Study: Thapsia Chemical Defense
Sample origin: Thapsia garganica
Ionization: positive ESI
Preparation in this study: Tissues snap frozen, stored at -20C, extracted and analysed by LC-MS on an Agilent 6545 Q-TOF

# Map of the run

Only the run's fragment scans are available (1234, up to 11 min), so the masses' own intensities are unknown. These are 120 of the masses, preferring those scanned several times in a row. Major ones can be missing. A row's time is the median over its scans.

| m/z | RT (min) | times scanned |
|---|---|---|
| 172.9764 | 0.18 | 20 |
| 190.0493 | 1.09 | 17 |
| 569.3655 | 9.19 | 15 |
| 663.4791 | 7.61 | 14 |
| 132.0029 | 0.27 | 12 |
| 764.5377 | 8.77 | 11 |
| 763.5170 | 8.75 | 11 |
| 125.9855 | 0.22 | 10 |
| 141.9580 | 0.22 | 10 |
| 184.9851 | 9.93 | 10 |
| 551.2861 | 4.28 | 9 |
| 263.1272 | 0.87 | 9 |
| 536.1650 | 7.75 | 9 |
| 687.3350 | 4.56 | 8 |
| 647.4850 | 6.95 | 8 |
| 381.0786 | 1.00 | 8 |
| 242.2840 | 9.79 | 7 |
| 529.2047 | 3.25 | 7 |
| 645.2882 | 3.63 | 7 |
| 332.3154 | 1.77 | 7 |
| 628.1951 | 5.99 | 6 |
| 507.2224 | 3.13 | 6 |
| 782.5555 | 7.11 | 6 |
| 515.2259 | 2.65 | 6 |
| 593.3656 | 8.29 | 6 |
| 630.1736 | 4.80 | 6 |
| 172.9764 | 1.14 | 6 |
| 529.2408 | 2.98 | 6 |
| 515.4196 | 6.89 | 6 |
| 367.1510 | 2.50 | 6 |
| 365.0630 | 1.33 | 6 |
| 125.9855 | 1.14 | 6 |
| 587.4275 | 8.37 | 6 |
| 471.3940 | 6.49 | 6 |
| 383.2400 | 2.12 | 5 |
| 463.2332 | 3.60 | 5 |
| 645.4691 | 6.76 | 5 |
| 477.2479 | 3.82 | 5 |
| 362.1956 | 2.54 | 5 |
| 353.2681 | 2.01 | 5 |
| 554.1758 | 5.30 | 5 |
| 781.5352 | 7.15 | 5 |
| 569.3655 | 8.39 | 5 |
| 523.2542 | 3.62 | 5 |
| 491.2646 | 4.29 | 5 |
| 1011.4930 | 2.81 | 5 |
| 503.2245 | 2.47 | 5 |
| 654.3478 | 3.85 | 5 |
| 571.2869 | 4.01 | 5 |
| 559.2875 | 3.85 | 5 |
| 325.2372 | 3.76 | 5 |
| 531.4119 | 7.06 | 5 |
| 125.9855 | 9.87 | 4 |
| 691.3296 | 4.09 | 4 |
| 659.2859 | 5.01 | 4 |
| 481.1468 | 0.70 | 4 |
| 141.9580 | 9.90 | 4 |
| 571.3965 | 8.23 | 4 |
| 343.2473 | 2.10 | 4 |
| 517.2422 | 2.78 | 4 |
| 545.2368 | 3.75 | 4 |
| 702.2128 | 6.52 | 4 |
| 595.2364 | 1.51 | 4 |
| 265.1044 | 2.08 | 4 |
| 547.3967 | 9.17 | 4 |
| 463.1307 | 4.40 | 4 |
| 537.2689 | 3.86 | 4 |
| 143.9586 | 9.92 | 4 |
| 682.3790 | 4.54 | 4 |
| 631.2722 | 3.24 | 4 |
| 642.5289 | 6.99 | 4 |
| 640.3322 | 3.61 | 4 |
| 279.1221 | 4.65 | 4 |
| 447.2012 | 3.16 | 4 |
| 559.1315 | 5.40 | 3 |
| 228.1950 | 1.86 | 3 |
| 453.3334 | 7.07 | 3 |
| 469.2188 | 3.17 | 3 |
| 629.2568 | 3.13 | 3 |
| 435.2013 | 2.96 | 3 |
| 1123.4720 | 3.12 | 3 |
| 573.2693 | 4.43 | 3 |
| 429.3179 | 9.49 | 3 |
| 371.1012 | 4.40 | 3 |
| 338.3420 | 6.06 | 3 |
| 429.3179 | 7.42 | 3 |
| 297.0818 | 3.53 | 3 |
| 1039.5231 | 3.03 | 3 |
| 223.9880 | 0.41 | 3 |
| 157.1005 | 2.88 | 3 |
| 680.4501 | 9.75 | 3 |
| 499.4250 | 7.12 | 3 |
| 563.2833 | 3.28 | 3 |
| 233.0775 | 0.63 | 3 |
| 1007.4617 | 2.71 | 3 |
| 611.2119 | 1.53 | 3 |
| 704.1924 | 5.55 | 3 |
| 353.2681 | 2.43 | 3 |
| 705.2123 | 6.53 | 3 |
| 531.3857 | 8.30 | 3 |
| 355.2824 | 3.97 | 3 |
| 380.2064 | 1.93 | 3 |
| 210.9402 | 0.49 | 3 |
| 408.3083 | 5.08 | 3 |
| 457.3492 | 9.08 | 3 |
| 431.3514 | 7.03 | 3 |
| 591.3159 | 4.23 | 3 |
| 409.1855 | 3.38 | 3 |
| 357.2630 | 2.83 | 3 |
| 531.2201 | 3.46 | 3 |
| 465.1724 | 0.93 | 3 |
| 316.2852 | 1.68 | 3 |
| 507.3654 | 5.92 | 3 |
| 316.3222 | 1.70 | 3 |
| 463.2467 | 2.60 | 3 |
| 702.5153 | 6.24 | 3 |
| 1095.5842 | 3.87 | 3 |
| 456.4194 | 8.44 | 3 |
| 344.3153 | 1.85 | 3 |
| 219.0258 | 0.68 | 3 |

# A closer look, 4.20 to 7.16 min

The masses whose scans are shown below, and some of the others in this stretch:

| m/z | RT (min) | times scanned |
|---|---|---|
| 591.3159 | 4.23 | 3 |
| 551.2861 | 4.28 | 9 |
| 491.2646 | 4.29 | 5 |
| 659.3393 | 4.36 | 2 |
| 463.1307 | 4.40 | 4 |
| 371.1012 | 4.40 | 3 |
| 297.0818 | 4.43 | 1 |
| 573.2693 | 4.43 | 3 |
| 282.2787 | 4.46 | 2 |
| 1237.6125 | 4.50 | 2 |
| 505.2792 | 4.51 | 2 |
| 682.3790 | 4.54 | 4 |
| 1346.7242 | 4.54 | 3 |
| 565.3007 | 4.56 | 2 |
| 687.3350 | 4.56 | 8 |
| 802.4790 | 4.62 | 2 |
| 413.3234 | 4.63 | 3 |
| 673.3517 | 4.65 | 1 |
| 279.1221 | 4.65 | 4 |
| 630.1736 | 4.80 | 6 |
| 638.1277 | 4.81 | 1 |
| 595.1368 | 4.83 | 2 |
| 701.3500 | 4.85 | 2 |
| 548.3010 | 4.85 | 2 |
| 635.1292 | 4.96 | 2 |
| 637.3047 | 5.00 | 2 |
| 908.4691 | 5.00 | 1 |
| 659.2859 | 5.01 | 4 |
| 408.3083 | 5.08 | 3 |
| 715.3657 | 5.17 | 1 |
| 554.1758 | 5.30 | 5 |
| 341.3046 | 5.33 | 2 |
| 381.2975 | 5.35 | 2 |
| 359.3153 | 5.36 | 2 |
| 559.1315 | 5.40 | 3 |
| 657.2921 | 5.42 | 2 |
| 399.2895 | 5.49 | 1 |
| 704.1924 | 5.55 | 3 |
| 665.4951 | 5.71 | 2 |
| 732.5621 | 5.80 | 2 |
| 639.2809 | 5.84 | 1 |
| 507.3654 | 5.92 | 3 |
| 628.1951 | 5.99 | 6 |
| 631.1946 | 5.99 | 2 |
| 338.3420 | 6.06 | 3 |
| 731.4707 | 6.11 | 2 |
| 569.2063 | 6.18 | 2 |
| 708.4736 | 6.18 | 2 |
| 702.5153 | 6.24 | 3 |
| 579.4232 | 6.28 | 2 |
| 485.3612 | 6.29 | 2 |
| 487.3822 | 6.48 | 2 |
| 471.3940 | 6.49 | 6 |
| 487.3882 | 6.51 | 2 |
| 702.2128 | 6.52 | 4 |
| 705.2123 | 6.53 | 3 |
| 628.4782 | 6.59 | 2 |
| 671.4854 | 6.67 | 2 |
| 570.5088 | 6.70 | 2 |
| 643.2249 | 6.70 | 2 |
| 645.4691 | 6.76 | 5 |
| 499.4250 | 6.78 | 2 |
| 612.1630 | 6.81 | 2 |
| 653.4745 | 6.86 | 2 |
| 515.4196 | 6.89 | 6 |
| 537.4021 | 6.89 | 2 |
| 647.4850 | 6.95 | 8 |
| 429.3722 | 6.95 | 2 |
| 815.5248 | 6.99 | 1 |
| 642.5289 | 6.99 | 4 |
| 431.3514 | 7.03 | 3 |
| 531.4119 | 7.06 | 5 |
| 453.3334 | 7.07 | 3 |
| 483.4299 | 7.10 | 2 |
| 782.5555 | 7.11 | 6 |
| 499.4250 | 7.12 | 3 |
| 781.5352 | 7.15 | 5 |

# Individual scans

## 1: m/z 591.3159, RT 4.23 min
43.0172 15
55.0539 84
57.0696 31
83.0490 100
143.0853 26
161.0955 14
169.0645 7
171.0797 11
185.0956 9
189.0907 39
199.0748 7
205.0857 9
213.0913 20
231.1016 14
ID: Composition C32H47O10+; not identified further.
Assigned peaks:
  43.0172 C2H3O+
  55.0539 C4H7+
  57.0696 C4H9+
  83.0490 C5H7O+
  143.0853 C11H11+
  161.0955 C11H13O+
  169.0645 C12H9O+
  171.0797 C12H11O+
  185.0956 C13H13O+
  189.0907 C12H13O2+
  199.0748 C13H11O2+
  205.0857 C12H13O3+
  213.0913 C14H13O2+
  231.1016 C14H15O3+

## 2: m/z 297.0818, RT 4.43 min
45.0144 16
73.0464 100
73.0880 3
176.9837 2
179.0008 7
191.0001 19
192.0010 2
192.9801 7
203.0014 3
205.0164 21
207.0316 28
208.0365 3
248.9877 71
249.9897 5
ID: Likely siloxane background ion.

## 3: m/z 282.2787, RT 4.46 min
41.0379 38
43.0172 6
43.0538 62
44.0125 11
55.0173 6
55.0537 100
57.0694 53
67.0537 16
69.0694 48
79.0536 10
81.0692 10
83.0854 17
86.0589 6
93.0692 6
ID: C18H36NO+; most likely C18H35NO as [M+H]+. No structure assigned.
Assigned peaks:
  41.0379 C3H5+
  43.0172 C2H3O+
  43.0538 C3H7+
  44.0125 CH2NO+
  55.0173 C3H3O+
  55.0537 C4H7+
  57.0694 C4H9+
  67.0537 C5H7+
  69.0694 C5H9+
  79.0536 C6H7+
  81.0692 C6H9+
  83.0854 C6H11+
  86.0589 C4H8NO+
  93.0692 C7H9+

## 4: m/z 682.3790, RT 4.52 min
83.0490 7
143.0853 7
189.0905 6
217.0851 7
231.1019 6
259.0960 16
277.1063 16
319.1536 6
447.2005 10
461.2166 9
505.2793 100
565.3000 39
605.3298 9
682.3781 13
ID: [M+NH4]+ of C35H52O12; a weak lead is CC=C(C)C(=O)OC1C(C)=C2C(C1OC(=O)CCCCCCC)C(C)(OC(C)=O)CC(OC(=O)C(C)CC)C1(O)C2OC(=O)C1(C)O or something close to it. Class: Carboxylic acids and derivatives.
Ranked candidates for C35H52O12 [M+NH4]+:
  CC=C(C)C(=O)OC1C(C)=C2C(C1OC(=O)CCCCCCC)C(C)(OC(C)=O)CC(OC(=O)C(C)CC)C1(O)C2OC(=O)C1(C)O 0.13
  CC=C(C)C(=O)OC1C(C)=C2C(C1OC(=O)CCCC(C)CC)C(C)(OC(C)=O)CC(OC(=O)C(C)CC)C1(O)C2OC(=O)C1(C)O 0.05
  not listed 0.82
Assigned peaks:
  83.0490 C5H7O+
  143.0853 C11H11+
  189.0905 C12H13O2+
  217.0851 C13H13O3+
  231.1019 C14H15O3+
  259.0960 C15H15O4+
  277.1063 C15H17O5+
  319.1536 C18H23O5+
  447.2005 C24H31O8+
  461.2166 C25H33O8+
  505.2793 C28H41O8+
  565.3000 C30H45O10+
  605.3298 C33H49O10+ (C2H7NO2 lost)
  682.3781 C35H56NO12+ (precursor)

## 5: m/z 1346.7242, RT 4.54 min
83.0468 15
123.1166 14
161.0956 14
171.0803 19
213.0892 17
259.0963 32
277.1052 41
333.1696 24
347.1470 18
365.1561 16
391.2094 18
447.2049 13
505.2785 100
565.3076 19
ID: Comes out with scan 4, and the two masses fit one molecule, C35H52O12, as [M+NH4]+ there and [2M+NH4]+ here. The ion is then C70H108NO24+.
Assigned peaks:
  123.1166 C9H15+
  161.0956 C11H13O+
  171.0803 C12H11O+
  213.0892 C14H13O2+
  259.0963 C15H15O4+
  277.1052 C15H17O5+
  333.1696 C19H25O5+
  347.1470 C19H23O6+
  365.1561 C19H25O7+
  391.2094 C22H31O6+
  447.2049 C17H35O13+
  505.2785 C28H41O8+

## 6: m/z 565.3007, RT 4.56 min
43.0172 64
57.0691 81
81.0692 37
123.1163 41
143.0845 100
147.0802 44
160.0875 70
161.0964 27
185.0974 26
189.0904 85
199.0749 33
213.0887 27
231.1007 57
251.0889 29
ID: Composition C30H45O10+; not identified further.
Assigned peaks:
  43.0172 C2H3O+
  57.0691 C4H9+
  81.0692 C6H9+
  123.1163 C9H15+
  143.0845 C11H11+
  147.0802 C10H11O+
  160.0875 C11H12O+•
  161.0964 C11H13O+
  189.0904 C12H13O2+
  199.0749 C13H11O2+
  213.0887 C14H13O2+
  231.1007 C14H15O3+
  251.0889 C13H15O5+

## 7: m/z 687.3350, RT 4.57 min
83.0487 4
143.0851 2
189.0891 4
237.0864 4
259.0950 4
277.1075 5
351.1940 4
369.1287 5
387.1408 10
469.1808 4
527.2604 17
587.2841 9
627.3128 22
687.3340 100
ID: Comes out with scan 4, and together they fit one molecule, C35H52O12, as [M+NH4]+ there and [M+Na]+ here. The ion is then C35H52NaO12+.
Ranked candidates for C35H52O12 [M+Na]+:
  CC=C(C)C(=O)OC1C(C)=C2C(C1OC(=O)CCCCCCC)C(C)(OC(C)=O)CC(OC(=O)C(C)CC)C1(O)C2OC(=O)C1(C)O 0.21
  CC=C(C)C(=O)OC1C(C)=C2C(C1OC(=O)CCCC(C)CC)C(C)(OC(C)=O)CC(OC(=O)C(C)CC)C1(O)C2OC(=O)C1(C)O 0.07
  CC=C(C)C(=O)OC1C(C)=C2C(C1OC(=O)CCCCC(C)C)C(C)(OC(C)=O)CC(OC(=O)C(C)CC)C1(O)C2OC(=O)C1(C)O 0.03
  not listed 0.69
Assigned peaks:
  83.0487 C5H7O+
  143.0851 C11H11+
  237.0864 C14H14NaO2+
  277.1075 C15H17O5+
  469.1808 C24H30NaO8+
  627.3128 C33H48NaO10+ (C2H4O2 lost)
  687.3340 C35H52NaO12+ (precursor)

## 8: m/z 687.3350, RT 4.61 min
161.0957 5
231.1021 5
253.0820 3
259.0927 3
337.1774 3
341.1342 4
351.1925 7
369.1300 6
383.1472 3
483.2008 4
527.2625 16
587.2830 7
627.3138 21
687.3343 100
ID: Appears at about the same time as scan 4, and the two masses fit one molecule, C35H52O12, as [M+NH4]+ there and [M+Na]+ here. The ion is then C35H52NaO12+.
Ranked candidates for C35H52O12 [M+Na]+:
  CC=C(C)C(=O)OC1C(C)=C2C(C1OC(=O)CCCCCCC)C(C)(OC(C)=O)CC(OC(=O)C(C)CC)C1(O)C2OC(=O)C1(C)O 0.09
  CC=C(C)C(=O)OC1C(C)=C2C(C1OC(=O)CCCCC(C)CC)C(C)(OC(C)=O)CC(OC(=O)CCC)C1(O)C2OC(=O)C1(C)O (in silico) 0.08
  CC=C(C)C(=O)OC1C(C)=C2C(C1OC(=O)CCCC(C)CC)C(C)(OC(C)=O)CC(OC(=O)C(C)CC)C1(O)C2OC(=O)C1(C)O 0.05
  not listed 0.78
Assigned peaks:
  161.0957 C11H13O+
  231.1021 C14H15O3+
  253.0820 C14H14NaO3+
  259.0927 C13H16NaO4+
  341.1342 C18H22NaO5+
  483.2008 C25H32NaO8+
  687.3343 C35H52NaO12+ (precursor)

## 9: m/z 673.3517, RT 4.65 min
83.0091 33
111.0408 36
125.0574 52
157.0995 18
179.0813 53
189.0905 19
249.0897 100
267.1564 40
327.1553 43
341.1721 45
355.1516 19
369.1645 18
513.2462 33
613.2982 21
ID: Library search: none. Tentative formulas, best first: C35H54NaO11+, score 0.11.

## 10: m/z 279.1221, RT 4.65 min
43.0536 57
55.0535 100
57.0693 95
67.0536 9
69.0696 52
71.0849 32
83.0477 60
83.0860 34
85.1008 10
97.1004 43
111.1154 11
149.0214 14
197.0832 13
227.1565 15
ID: C15H19O5+; most likely C15H18O5 as [M+H]+. No structure assigned.
Assigned peaks:
  43.0536 C3H7+
  55.0535 C4H7+
  57.0693 C4H9+
  67.0536 C5H7+
  69.0696 C5H9+
  71.0849 C5H11+
  83.0477 C5H7O+
  83.0860 C6H11+
  85.1008 C6H13+
  97.1004 C7H13+
  111.1154 C8H15+

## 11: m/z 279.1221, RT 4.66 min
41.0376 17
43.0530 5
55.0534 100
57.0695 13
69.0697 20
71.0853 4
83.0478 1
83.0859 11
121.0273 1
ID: Composition C15H19O5+; not identified further.
Assigned peaks:
  41.0376 C3H5+
  43.0530 C3H7+
  55.0534 C4H7+
  57.0695 C4H9+
  69.0697 C5H9+
  83.0859 C6H11+

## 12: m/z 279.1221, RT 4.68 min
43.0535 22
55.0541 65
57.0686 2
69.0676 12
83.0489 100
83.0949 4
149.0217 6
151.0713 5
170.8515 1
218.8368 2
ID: C15H19O5+; most likely C15H18O5 as [M+H]+. No structure assigned.
Assigned peaks:
  43.0535 C3H7+
  55.0541 C4H7+
  83.0489 C5H7O+
  149.0217 C8H5O3+

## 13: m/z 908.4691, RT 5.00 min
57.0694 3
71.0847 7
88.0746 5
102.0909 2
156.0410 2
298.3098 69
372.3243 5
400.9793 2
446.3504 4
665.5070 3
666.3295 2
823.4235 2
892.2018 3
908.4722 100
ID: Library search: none. No formula scored well. By mass alone: 88.0746 C4H10NO+, 71.0847 C5H11+.

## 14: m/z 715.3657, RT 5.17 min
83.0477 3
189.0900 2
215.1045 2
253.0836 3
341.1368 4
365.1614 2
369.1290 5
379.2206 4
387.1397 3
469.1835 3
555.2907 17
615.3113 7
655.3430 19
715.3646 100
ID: C37H56NaO12+; most likely C37H56O12 as [M+Na]+. No structure assigned.
Assigned peaks:
  83.0477 C5H7O+
  189.0900 C12H13O2+
  369.1290 C19H22NaO6+
  379.2206 C23H32NaO3+
  469.1835 C24H30NaO8+
  655.3430 C35H52NaO10+ (C2H4O2 lost)
  715.3646 C37H56NaO12+ (precursor)

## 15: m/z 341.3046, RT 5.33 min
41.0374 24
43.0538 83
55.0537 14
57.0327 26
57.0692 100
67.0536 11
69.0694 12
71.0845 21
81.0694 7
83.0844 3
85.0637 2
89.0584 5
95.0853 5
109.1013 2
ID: Composition C21H41O3+; not identified further.
Assigned peaks:
  41.0374 C3H5+
  43.0538 C3H7+
  55.0537 C4H7+
  57.0327 C3H5O+
  57.0692 C4H9+
  67.0536 C5H7+
  69.0694 C5H9+
  71.0845 C5H11+
  81.0694 C6H9+
  95.0853 C7H11+

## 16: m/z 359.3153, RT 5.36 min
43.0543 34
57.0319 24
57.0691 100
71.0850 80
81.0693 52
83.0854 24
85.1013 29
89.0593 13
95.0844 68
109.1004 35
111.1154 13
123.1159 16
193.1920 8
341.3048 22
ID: [M+H]+ of C21H42O4. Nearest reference: MG 18:0; the fit is partial. Branching and the place of the chain on the backbone are not determined. (monoacylglycerol).
Assigned peaks:
  57.0691 C4H9+
  71.0850 C5H11+
  81.0693 C6H9+
  83.0854 C6H11+
  85.1013 C6H13+
  95.0844 C7H11+
  109.1004 C8H13+
  111.1154 C8H15+
  123.1159 C9H15+
  341.3048 C21H41O3+ (H2O lost)

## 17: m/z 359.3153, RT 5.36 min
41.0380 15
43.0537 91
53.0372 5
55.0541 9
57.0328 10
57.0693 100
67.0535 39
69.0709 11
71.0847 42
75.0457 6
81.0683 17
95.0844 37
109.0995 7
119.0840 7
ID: C21H43O4+; most likely C21H42O4 as [M+H]+. No structure assigned. Class: Glycerolipids.
Assigned peaks:
  41.0380 C3H5+
  43.0537 C3H7+
  55.0541 C4H7+
  57.0328 C3H5O+
  57.0693 C4H9+
  67.0535 C5H7+
  71.0847 C5H11+
  95.0844 C7H11+
  119.0840 C9H11+

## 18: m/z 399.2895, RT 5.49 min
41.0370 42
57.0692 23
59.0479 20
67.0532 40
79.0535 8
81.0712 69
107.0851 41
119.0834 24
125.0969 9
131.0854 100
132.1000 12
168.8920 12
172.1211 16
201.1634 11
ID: Ion formula probably C26H39O3+.
Assigned peaks:
  57.0692 C4H9+
  59.0479 C3H7O+
  67.0532 C5H7+
  79.0535 C6H7+
  107.0851 C8H11+
  125.0969 C8H13O+
  131.0854 C10H11+
  201.1634 C15H21+

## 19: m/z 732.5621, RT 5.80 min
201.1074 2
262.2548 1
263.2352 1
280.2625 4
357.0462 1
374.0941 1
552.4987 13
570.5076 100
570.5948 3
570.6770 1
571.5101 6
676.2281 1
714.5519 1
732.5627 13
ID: Lipid HexCer 34:1;O4 (C40H77NO10, [M+H]+); chains and positions are not fixed.
Assigned peaks:
  552.4987 C34H66NO4+
  570.5076 C34H68NO5+
  732.5627 C40H78NO10+ (precursor)

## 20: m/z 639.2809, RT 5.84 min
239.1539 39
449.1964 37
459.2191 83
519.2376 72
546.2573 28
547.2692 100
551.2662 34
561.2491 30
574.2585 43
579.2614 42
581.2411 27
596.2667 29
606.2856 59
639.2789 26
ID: Ion formula probably C36H39N4O7+. Class: Tetrapyrroles and derivatives.
Ranked candidates for C36H38N4O7 [M+H]+:
  C=CC1=C(C)C(=CC2=NC(=C3c4[nH]c(C=C5N=C(C=O)C(C)=C5CC)c(C)c4C(=O)C3C(=O)OC)C(CCC(=O)OC)C2C)NC1=O 0.21
  not listed 0.79
Assigned peaks:
  239.1539 C16H19N2+
  459.2191 C30H27N4O+
  546.2573 C31H36N3O6+ (C5H3NO lost)
  551.2662 C33H35N4O4+ (C3H4O3 lost)
  561.2491 C34H33N4O4+ (C2H6O3 lost)
  574.2585 C35H34N4O4+•
  579.2614 C34H35N4O5+ (C2H4O2 lost)
  581.2411 C33H33N4O6+ (C3H6O lost)
  639.2789 C36H39N4O7+ (precursor)

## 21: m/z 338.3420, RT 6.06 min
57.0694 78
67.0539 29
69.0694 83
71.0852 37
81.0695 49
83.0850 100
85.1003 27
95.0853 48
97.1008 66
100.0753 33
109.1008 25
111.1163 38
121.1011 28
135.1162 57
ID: Lipid FA 22:1 amide (C22H43NO, [M+H]+), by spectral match. Belongs to fatty acid amide.
Assigned peaks:
  57.0694 C4H9+
  67.0539 C5H7+
  69.0694 C5H9+
  71.0852 C5H11+
  81.0695 C6H9+
  83.0850 C6H11+
  85.1003 C6H13+
  95.0853 C7H11+
  97.1008 C7H13+
  100.0753 C5H10NO+
  109.1008 C8H13+
  111.1163 C8H15+
  121.1011 C9H13+
  135.1162 C10H15+

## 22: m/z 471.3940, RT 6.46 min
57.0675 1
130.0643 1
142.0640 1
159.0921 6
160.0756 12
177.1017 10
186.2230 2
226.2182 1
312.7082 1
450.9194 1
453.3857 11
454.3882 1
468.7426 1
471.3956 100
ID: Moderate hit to N-arachinoyl-5-hydroxytryptamide, CCCCCCCCCCCCCCCCCCCC(=O)NCCc1c[nH]c2ccc(O)cc12; C30H50N2O2 as [M+H]+. The formula is firmer than the structure. Chain, branch and double-bond positions are not determined.
Assigned peaks:
  130.0643 C9H8N+
  142.0640 C10H8N+
  159.0921 C10H11N2+
  160.0756 C10H10NO+
  177.1017 C10H13N2O+
  453.3857 C30H49N2O+ (H2O lost)
  471.3956 C30H51N2O2+ (precursor)

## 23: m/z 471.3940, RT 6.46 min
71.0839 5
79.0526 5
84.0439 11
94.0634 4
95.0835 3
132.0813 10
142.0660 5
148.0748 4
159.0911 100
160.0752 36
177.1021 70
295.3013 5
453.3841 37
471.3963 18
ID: [M+H]+ of C30H50N2O2. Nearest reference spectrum N-arachinoyl-5-hydroxytryptamide, CCCCCCCCCCCCCCCCCCCC(=O)NCCc1c[nH]c2ccc(O)cc12; the fit is partial, so an isomer is as likely. Chain, branch and double-bond positions are not determined.
Assigned peaks:
  84.0439 C4H6NO+
  132.0813 C9H10N+
  148.0748 C9H10NO+
  159.0911 C10H11N2+
  160.0752 C10H10NO+
  177.1021 C10H13N2O+
  453.3841 C30H49N2O+ (H2O lost)
  471.3963 C30H51N2O2+ (precursor)

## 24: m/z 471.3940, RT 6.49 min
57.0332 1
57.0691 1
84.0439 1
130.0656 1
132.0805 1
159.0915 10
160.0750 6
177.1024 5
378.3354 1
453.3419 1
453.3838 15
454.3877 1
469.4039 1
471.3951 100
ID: Formula C30H50N2O2, ion [M+H]+. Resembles N-arachinoyl-5-hydroxytryptamide (CCCCCCCCCCCCCCCCCCCC(=O)NCCc1c[nH]c2ccc(O)cc12) but not peak for peak; possibly an isomer. Chain, branch and double-bond positions are not determined.
Assigned peaks:
  57.0691 C4H9+
  84.0439 C4H6NO+
  130.0656 C9H8N+
  132.0805 C9H10N+
  159.0915 C10H11N2+
  160.0750 C10H10NO+
  177.1024 C10H13N2O+
  453.3838 C30H49N2O+ (H2O lost)
  471.3951 C30H51N2O2+ (precursor)

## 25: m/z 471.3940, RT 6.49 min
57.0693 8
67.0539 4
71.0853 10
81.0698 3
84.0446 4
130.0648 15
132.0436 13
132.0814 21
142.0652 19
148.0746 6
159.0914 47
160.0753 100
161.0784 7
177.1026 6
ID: Composition C30H51N2O2+; not identified further. Class: Indoles and derivatives.
Assigned peaks:
  57.0693 C4H9+
  67.0539 C5H7+
  71.0853 C5H11+
  130.0648 C9H8N+
  132.0436 C8H6NO+
  132.0814 C9H10N+
  142.0652 C10H8N+
  148.0746 C9H10NO+
  159.0914 C10H11N2+
  160.0753 C10H10NO+
  177.1026 C10H13N2O+

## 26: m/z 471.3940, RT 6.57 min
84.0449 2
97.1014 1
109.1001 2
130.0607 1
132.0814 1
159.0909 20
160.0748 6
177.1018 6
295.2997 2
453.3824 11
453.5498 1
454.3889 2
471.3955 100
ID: C30H50N2O2, [M+H]+: N-arachinoyl-5-hydroxytryptamide or an isomer (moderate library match). CCCCCCCCCCCCCCCCCCCC(=O)NCCc1c[nH]c2ccc(O)cc12 The spectrum does not place double bonds or branches.
Assigned peaks:
  84.0449 C4H6NO+
  97.1014 C7H13+
  109.1001 C8H13+
  132.0814 C9H10N+
  159.0909 C10H11N2+
  160.0748 C10H10NO+
  177.1018 C10H13N2O+
  295.2997 C20H39O+
  453.3824 C30H49N2O+ (H2O lost)
  471.3955 C30H51N2O2+ (precursor)

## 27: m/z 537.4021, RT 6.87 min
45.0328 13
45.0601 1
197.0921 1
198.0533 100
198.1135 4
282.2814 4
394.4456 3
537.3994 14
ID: C32H54N2NaO3+; most likely C32H54N2O3 as [M+Na]+. No structure assigned. Another ion of the same compound would help confirm this.
Assigned peaks:
  45.0328 C2H5O+
  537.3994 C32H54N2NaO3+ (precursor)

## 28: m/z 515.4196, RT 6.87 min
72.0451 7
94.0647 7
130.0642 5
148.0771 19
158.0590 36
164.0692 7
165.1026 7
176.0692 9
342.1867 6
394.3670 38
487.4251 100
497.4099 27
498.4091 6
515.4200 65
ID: Elutes with scan 27, and together they fit one molecule, C32H54N2O3, as [M+Na]+ there and [M+H]+ here. The ion is then C32H55N2O3+.
Ranked candidates for C32H54N2O3 [M+H]+:
  CCCCCCCCCCCCCCCCCCCCCC(=O)NCCc1c[nH]c2ccc(O)c(O)c12 (in silico) 0.15
  CCCCCCCCCCCCCCCCCCCCCC(=O)NCCc1c[nH]c2cc(O)c(O)cc12 (in silico) 0.05
  not listed 0.80
Assigned peaks:
  72.0451 C3H6NO+
  94.0647 C6H8N+
  130.0642 C9H8N+
  158.0590 C10H8NO+
  164.0692 C9H10NO2+
  165.1026 C9H13N2O+
  176.0692 C10H10NO2+
  394.3670 C25H48NO2+
  487.4251 C31H55N2O2+ (CO lost)
  497.4099 C32H53N2O2+ (H2O lost)
  515.4200 C32H55N2O3+ (precursor)

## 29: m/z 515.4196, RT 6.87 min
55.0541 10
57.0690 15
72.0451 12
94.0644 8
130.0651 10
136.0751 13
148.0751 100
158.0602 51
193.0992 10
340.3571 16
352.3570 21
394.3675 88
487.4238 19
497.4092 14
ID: Comes out with scan 27, and the two masses fit one molecule, C32H54N2O3, as [M+Na]+ there and [M+H]+ here. That would make the ion C32H55N2O3+.
Assigned peaks:
  55.0541 C4H7+
  57.0690 C4H9+
  72.0451 C3H6NO+
  94.0644 C6H8N+
  130.0651 C9H8N+
  136.0751 C8H10NO+
  148.0751 C9H10NO+
  158.0602 C10H8NO+
  193.0992 C15H13+
  340.3571 C22H46NO+
  352.3570 C23H46NO+
  394.3675 C25H48NO2+
  487.4238 C31H55N2O2+ (CO lost)
  497.4092 C32H53N2O2+ (H2O lost)

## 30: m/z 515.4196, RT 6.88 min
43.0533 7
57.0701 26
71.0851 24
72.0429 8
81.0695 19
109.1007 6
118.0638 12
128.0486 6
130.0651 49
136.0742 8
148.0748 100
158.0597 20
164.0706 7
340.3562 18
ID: Appears at about the same time as scan 27, and the two masses fit one molecule, C32H54N2O3, as [M+Na]+ there and [M+H]+ here. So this ion is probably C32H55N2O3+.
Assigned peaks:
  43.0533 C3H7+
  57.0701 C4H9+
  71.0851 C5H11+
  81.0695 C6H9+
  109.1007 C8H13+
  118.0638 C8H8N+
  128.0486 C9H6N+
  130.0651 C9H8N+
  136.0742 C8H10NO+
  148.0748 C9H10NO+
  158.0597 C10H8NO+
  164.0706 C9H10NO2+
  340.3562 C22H46NO+

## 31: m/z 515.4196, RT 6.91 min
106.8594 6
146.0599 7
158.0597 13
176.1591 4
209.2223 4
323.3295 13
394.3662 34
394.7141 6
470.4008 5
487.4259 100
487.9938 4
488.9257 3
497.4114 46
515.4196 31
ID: Elutes with scan 27, and together they fit one molecule, C32H54N2O3, as [M+Na]+ there and [M+H]+ here. The ion is then C32H55N2O3+.
Ranked candidates for C32H54N2O3 [M+H]+:
  CCCCCCCCCCCCCCCCCCCCCC(=O)NCCc1c[nH]c2ccc(O)c(O)c12 (in silico) 0.15
  CCCCCCCCCCCCCCCCCCCCCC(=O)NCCc1c[nH]c2cc(O)c(O)cc12 (in silico) 0.05
  not listed 0.80
Assigned peaks:
  146.0599 C9H8NO+
  158.0597 C10H8NO+
  323.3295 C22H43O+
  394.3662 C25H48NO2+
  470.4008 C31H52NO2+ (CH3NO lost)
  487.4259 C31H55N2O2+ (CO lost)
  497.4114 C32H53N2O2+ (H2O lost)
  515.4196 C32H55N2O3+ (precursor)

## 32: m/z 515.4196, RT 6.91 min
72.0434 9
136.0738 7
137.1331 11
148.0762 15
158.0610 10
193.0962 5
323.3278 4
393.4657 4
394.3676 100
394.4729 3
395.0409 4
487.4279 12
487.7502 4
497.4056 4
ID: Comes out with scan 27, and together they fit one molecule, C32H54N2O3, as [M+Na]+ there and [M+H]+ here. That would make the ion C32H55N2O3+.
Assigned peaks:
  72.0434 C3H6NO+
  137.1331 C10H17+
  148.0762 C9H10NO+
  193.0962 C10H13N2O2+
  394.3676 C25H48NO2+
  487.4279 C31H55N2O2+ (CO lost)

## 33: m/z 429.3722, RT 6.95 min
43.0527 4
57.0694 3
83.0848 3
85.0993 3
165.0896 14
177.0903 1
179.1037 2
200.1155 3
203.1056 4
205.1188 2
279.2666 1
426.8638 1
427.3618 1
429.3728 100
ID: Composition C29H49O2+; not identified further.
Assigned peaks:
  57.0694 C4H9+
  83.0848 C6H11+
  165.0896 C10H13O2+
  177.0903 C11H13O2+
  203.1056 C13H15O2+
  279.2666 C19H35O+
  429.3728 C29H49O2+ (precursor)

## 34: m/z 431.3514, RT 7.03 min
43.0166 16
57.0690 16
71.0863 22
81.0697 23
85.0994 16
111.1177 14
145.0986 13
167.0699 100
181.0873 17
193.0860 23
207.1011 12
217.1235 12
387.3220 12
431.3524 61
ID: Composition C28H47O3+; not identified further.
Assigned peaks:
  43.0166 C2H3O+
  57.0690 C4H9+
  71.0863 C5H11+
  81.0697 C6H9+
  167.0699 C9H11O3+
  193.0860 C11H13O3+
  207.1011 C12H15O3+
  387.3220 C26H43O2+ (C2H4O lost)
  431.3524 C28H47O3+ (precursor)

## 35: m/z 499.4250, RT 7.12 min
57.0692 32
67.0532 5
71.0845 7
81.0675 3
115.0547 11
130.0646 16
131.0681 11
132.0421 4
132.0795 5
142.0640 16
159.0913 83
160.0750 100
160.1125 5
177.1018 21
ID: Composition C32H55N2O2+; not identified further. Class: Indoles and derivatives.
Assigned peaks:
  57.0692 C4H9+
  67.0532 C5H7+
  71.0845 C5H11+
  115.0547 C9H7+
  130.0646 C9H8N+
  132.0795 C9H10N+
  142.0640 C10H8N+
  159.0913 C10H11N2+
  160.0750 C10H10NO+
  160.1125 C11H14N+
  177.1018 C10H13N2O+

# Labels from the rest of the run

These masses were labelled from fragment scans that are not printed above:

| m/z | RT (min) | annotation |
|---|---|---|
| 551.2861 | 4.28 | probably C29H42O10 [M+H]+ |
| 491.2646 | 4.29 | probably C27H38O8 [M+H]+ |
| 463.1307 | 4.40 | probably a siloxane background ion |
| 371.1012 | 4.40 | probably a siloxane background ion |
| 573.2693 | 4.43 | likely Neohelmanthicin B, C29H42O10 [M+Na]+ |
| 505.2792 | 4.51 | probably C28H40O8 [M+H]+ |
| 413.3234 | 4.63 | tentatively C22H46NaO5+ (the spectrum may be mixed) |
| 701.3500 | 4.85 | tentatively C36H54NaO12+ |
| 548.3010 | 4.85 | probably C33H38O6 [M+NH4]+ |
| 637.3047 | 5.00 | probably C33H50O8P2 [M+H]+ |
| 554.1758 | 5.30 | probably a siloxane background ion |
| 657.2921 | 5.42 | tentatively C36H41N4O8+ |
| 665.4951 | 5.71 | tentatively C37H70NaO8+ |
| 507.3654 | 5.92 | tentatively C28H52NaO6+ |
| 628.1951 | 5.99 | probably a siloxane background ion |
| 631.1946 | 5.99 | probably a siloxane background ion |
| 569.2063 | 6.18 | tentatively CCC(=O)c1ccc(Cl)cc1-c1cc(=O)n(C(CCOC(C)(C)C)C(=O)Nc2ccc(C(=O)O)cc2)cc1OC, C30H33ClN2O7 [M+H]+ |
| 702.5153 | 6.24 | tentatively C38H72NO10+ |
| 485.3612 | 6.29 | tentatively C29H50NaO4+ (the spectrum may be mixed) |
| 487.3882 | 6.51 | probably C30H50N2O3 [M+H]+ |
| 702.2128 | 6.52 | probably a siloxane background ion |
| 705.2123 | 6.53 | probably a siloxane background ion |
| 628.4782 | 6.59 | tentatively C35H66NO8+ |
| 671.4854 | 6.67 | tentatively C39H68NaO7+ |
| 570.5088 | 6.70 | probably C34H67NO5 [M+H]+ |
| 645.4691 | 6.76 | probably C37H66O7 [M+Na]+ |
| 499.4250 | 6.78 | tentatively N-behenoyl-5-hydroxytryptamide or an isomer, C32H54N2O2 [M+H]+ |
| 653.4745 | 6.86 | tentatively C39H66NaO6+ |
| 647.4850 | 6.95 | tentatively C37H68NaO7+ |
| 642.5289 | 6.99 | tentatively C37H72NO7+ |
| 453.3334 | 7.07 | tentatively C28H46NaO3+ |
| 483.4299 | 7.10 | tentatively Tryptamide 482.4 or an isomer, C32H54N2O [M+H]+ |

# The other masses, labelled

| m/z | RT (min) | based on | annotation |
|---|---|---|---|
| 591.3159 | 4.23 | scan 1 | C32H47O10+ |
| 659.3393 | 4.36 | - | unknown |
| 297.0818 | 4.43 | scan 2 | probably a siloxane background ion |
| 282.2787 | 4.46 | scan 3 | probably C18H35NO [M+H]+ |
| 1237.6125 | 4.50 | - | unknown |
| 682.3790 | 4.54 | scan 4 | tentatively CC=C(C)C(=O)OC1C(C)=C2C(C1OC(=O)CCCCCCC)C(C)(OC(C)=O)CC(OC(=O)C(C)CC)C1(O)C2OC(=O)C1(C)O or an isomer, C35H52O12 [M+NH4]+ |
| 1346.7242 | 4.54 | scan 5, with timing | probably [2M+NH4]+ of the molecule that gives 682.3790 (C35H52O12) |
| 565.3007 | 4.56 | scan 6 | C30H45O10+ |
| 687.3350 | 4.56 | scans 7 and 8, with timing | probably [M+Na]+ of the molecule that gives 682.3790 (C35H52O12) |
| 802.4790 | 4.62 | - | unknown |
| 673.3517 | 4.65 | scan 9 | unknown |
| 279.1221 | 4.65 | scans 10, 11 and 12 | probably C15H18O5 [M+H]+ |
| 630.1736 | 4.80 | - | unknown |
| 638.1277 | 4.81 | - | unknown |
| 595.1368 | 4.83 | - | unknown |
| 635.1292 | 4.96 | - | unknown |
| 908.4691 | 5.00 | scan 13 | unknown |
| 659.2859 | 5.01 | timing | probably [M+Na]+ of the molecule that gives 637.3047 (C33H50O8P2) |
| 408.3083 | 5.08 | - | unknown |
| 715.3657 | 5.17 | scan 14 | probably C37H56O12 [M+Na]+ |
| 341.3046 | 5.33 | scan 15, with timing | probably [M+H-H2O]+ of the molecule that gives 359.3153 (tentatively MG 18:0 or an isomer) |
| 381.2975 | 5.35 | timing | probably [M+Na]+ of the molecule that gives 359.3153 (tentatively MG 18:0 or an isomer) |
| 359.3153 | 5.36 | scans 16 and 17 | tentatively MG 18:0 or an isomer, C21H42O4 [M+H]+ |
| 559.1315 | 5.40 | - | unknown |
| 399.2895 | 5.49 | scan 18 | tentatively C26H39O3+ |
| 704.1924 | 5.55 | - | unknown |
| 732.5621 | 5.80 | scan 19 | HexCer 34:1;O4, C40H77NO10 [M+H]+ |
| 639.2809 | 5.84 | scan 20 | tentatively C36H39N4O7+ |
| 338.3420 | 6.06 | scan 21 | putatively FA 22:1 amide, C22H43NO [M+H]+, usually a lab contaminant |
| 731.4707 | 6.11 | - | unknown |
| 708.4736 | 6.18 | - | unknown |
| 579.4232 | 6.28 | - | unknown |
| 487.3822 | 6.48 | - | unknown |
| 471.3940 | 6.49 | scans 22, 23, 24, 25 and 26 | tentatively N-arachinoyl-5-hydroxytryptamide or an isomer, C30H50N2O2 [M+H]+ |
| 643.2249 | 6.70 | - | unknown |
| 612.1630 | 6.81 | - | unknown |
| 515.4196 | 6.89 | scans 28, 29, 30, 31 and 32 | probably C32H54N2O3 [M+H]+ |
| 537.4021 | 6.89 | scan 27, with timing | probably [M+Na]+ of the molecule that gives 515.4196 (C32H54N2O3) |
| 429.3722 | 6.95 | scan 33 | C29H49O2+ |
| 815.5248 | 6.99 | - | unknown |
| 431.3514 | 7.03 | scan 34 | C28H47O3+ |
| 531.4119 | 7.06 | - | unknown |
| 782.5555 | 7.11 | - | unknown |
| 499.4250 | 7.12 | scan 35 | C32H55N2O2+ |
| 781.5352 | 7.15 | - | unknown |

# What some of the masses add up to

- At 4.54 min, 3 masses probably come from one molecule, tentatively CC=C(C)C(=O)OC1C(C)=C2C(C1OC(=O)CCCCCCC)C(C)(OC(C)=O)CC(OC(=O)C(C)CC)C1(O)C2OC(=O)C1(C)O or an isomer (C35H52O12): 682.3790 [M+NH4]+, 687.3350 [M+Na]+ and 1346.7242 [2M+NH4]+.
- At 5.00 min, 2 masses probably come from one molecule, C33H50O8P2: 637.3047 [M+H]+ and 659.2859 [M+Na]+.
- At 5.36 min, 3 masses probably come from one molecule, tentatively MG 18:0 or an isomer (C21H42O4): 359.3153 [M+H]+, 381.2975 [M+Na]+ and 341.3046 [M+H-H2O]+.
- At 6.89 min, 2 masses probably come from one molecule, C32H54N2O3: 515.4196 [M+H]+ and 537.4021 [M+Na]+.